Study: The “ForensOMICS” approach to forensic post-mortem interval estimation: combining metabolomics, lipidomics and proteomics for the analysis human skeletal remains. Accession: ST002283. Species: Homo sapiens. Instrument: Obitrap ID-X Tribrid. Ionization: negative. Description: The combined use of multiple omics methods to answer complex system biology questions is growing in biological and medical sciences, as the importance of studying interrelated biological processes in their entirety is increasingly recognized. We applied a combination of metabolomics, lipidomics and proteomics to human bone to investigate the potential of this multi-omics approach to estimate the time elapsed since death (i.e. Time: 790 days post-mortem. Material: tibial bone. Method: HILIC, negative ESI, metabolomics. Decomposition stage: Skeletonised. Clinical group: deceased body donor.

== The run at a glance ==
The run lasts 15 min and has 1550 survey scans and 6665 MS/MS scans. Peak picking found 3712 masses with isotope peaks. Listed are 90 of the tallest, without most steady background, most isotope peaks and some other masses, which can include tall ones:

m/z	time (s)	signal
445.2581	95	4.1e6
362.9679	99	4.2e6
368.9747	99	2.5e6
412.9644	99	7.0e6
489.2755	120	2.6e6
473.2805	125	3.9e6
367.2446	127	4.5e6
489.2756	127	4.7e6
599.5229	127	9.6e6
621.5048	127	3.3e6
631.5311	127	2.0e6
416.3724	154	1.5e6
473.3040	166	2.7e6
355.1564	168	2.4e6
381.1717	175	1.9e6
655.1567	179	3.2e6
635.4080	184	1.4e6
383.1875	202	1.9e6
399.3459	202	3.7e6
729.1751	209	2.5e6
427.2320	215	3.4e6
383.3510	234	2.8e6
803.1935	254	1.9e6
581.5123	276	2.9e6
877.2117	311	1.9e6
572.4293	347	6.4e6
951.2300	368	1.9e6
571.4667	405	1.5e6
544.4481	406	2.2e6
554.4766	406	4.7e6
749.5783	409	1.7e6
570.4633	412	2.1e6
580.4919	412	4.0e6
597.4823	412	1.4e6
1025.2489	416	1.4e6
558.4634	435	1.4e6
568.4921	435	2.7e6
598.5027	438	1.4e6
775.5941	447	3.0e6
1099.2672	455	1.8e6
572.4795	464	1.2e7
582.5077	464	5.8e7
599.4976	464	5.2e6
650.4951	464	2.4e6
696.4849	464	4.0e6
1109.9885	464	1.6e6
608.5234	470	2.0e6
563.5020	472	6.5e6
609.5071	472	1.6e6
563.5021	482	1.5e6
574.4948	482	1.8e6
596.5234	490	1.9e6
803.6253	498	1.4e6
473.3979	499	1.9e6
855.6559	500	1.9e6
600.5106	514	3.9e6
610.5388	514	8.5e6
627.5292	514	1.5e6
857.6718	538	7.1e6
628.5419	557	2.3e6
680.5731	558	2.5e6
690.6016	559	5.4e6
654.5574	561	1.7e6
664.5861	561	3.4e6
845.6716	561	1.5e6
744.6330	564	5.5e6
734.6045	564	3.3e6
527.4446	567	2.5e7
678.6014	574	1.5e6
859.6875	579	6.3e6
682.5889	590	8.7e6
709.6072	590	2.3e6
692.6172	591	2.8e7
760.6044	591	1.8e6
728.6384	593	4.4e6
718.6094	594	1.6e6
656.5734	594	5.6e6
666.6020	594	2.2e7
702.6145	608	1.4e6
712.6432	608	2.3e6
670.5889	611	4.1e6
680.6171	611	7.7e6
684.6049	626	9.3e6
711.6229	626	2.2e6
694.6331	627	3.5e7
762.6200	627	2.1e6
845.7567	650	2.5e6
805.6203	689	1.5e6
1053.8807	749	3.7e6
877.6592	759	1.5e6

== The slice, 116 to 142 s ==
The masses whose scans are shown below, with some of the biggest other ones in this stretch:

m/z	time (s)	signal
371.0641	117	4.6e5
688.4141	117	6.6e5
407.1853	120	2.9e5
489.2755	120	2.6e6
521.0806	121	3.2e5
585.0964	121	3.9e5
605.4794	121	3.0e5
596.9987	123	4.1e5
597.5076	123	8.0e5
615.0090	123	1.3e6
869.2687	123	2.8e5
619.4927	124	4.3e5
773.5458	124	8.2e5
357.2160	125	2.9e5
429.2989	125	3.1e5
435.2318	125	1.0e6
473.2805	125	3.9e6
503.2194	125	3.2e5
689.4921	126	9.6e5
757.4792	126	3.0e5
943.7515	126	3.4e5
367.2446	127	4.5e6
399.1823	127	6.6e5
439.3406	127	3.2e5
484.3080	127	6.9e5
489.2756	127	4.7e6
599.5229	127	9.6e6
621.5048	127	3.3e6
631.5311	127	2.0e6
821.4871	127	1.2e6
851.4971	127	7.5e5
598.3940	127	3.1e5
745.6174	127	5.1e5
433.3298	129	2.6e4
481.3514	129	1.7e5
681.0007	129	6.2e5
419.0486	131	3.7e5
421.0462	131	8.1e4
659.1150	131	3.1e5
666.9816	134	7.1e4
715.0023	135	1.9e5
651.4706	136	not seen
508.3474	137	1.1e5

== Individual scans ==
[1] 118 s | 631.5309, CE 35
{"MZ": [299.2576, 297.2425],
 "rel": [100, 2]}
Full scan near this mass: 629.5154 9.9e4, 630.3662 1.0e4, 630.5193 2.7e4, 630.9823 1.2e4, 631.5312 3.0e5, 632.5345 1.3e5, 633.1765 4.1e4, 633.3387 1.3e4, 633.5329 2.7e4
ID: Tentative formulas, best first: C40H71O5-, score 0.85. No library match.

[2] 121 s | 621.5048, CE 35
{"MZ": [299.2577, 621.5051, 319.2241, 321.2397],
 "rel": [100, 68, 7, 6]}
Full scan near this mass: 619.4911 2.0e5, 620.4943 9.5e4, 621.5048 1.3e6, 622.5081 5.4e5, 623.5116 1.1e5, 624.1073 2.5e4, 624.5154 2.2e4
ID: The ion is C36H70NaO6-. Another ion of the same compound would help confirm this.
Assigned peaks: 299.2577 = C18H35O3- | 621.5051 = C36H70NaO6- precursor

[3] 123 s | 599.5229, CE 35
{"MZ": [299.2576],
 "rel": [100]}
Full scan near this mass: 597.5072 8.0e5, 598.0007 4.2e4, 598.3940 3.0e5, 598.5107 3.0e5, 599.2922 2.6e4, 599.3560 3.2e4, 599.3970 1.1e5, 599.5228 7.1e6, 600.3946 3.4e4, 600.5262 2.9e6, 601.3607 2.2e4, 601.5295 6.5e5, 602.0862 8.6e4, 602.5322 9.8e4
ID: The ion is C36H71O6-.
Assigned peaks: 299.2576 = C18H35O3-

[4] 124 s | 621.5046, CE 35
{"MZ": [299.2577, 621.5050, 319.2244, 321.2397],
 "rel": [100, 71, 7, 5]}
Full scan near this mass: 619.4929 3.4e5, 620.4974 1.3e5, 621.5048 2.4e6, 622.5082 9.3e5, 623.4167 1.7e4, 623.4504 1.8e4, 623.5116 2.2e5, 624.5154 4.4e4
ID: The ion is C36H70NaO6-. Another ion of the same compound would help confirm this.
Assigned peaks: 299.2577 = C18H35O3- | 621.5050 = C36H70NaO6- precursor

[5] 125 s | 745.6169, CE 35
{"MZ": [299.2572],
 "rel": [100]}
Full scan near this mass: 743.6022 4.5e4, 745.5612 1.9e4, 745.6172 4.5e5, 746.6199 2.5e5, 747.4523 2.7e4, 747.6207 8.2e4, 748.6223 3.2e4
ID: Tentative formulas, best first: C43H85O9-, score 0.47; C50H81O4-, score 0.19. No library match.

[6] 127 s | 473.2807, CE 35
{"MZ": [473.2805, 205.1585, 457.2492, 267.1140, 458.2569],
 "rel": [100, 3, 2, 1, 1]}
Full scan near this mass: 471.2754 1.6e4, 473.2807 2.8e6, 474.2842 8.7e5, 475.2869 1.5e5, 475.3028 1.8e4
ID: The ion is C28H42O4P-.
Assigned peaks: 205.1585 = C14H21O- | 267.1140 = C14H20O3P- | 457.2492 = C27H38O4P- | 473.2805 = C28H42O4P- precursor

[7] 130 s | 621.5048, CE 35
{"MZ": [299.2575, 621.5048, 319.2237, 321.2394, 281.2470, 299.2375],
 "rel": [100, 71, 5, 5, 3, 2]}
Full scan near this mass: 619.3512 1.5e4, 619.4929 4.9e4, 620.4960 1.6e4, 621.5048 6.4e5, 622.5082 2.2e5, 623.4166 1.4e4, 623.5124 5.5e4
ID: The ion is C36H70NaO6-. Another ion of the same compound would help confirm this.
Assigned peaks: 299.2575 = C18H35O3- | 621.5048 = C36H70NaO6- precursor

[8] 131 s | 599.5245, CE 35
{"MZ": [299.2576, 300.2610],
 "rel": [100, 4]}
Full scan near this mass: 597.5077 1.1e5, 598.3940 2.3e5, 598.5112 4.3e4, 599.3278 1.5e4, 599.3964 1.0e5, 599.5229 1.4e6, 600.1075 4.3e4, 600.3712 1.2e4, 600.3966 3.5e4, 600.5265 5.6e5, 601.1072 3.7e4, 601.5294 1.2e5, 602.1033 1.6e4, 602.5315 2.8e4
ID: The ion is C36H71O6-.
Assigned peaks: 299.2576 = C18H35O3-

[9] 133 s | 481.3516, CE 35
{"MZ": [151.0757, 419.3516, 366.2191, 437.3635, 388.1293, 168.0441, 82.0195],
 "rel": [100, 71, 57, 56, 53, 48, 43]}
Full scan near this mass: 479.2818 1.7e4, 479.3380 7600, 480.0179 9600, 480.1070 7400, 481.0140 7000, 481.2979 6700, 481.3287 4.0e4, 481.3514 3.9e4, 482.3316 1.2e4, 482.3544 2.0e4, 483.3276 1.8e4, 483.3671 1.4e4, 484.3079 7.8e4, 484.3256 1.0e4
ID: The ion is C28H49O6-. This scan alone may not settle the call. The spectrum may be mixed.
Assigned peaks: 151.0757 = C9H11O2- | 419.3516 = C27H47O3- | 437.3635 = C27H49O4-

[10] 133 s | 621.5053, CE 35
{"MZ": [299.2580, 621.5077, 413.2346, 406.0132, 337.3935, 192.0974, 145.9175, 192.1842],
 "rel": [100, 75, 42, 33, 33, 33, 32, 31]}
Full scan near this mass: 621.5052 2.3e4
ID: The ion is C36H70NaO6-. Another ion of the same compound would help confirm this.

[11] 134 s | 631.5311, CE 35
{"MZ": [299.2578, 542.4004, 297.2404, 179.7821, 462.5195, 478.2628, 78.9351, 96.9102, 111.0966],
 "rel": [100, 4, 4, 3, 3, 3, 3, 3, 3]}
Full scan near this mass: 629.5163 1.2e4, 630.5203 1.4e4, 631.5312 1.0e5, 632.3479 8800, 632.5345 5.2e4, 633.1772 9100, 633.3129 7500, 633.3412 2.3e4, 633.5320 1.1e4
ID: Tentative formulas, best first: C40H71O5-, score 0.35. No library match.

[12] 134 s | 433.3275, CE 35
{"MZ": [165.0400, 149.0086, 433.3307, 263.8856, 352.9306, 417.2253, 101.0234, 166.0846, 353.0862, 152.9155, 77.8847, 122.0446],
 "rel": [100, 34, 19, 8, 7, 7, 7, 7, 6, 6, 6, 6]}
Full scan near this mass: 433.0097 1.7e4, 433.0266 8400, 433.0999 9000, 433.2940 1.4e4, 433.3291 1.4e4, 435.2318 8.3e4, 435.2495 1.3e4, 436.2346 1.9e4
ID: Tentative composition C27H45O4-. This scan alone may not settle the call. Much of the strong signal is not assigned to this ion. The spectrum may be mixed.

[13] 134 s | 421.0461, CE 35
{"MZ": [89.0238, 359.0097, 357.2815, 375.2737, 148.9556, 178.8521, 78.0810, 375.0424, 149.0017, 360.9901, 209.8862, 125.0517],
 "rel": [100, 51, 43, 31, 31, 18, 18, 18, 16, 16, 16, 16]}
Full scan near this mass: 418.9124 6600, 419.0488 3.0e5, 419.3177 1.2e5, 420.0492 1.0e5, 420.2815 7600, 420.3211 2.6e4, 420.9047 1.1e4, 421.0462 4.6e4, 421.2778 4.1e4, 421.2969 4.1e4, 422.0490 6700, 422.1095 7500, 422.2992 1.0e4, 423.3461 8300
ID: No formula scored well. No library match. The spectrum may be mixed.

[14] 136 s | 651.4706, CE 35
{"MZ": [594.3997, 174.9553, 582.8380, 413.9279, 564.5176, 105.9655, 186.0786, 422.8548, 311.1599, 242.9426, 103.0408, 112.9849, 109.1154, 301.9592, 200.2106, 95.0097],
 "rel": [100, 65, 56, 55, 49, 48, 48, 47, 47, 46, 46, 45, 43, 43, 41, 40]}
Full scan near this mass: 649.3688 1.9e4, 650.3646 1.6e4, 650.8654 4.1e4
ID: Tentative composition C33H68N2O8P-.

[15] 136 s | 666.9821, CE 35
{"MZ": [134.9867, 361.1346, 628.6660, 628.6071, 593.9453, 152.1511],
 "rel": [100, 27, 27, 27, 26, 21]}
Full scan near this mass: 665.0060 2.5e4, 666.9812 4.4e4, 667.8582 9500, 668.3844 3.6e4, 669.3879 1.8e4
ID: Reads as inorganic or metal-containing ion.

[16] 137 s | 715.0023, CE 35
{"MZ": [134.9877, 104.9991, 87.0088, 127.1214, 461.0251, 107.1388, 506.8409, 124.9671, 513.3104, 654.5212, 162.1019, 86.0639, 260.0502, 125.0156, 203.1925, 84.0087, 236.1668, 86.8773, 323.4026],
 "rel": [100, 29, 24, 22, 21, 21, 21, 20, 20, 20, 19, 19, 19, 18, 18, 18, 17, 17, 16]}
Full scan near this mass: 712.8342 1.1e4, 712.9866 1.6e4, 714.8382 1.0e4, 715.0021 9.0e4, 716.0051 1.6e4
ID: No formula scored well. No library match.

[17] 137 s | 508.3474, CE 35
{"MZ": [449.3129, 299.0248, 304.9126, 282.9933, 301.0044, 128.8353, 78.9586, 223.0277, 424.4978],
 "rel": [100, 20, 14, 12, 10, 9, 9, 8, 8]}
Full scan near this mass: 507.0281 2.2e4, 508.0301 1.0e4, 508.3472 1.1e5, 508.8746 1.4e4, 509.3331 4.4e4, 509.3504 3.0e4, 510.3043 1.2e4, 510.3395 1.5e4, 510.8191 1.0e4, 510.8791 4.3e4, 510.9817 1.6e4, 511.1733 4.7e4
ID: Tentative formulas, best first: C25H50NO9-, score 0.15. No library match.

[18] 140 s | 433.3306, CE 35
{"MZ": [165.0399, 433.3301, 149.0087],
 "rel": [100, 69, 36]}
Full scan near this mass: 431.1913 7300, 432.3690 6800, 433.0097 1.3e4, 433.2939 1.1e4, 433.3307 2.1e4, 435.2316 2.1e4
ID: Tentative composition C27H45O4-. This scan alone may not settle the call. Much of the strong signal is not assigned to this ion. The spectrum may be mixed.

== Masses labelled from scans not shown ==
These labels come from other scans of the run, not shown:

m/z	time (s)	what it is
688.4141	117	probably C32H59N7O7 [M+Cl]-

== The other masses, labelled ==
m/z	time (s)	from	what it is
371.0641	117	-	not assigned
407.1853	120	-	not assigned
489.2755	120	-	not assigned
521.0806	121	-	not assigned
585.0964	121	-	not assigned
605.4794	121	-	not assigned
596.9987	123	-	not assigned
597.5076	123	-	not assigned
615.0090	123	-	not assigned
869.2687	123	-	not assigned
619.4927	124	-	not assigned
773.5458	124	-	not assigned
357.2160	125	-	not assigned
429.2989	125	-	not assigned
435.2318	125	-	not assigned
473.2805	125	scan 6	C28H42O4P-
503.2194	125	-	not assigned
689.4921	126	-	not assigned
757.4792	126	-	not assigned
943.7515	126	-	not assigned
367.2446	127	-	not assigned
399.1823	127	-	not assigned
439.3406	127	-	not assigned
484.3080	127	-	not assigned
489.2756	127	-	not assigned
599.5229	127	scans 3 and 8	C36H71O6-
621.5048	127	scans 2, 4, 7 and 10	probably C36H70NaO6-
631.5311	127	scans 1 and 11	not assigned
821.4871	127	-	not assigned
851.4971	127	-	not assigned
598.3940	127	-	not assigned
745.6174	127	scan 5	not assigned
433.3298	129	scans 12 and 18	tentatively C27H45O4- (the spectrum may be mixed)
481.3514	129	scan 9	probably C28H49O6- (the spectrum may be mixed)
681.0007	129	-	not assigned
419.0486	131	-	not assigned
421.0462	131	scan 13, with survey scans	probably an isotope peak of 419.0486
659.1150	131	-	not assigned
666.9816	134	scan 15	probably an inorganic or metal-containing ion
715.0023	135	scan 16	not assigned
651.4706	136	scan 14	tentatively C33H68N2O8P- (not in the survey scan, so doubtful)
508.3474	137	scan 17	not assigned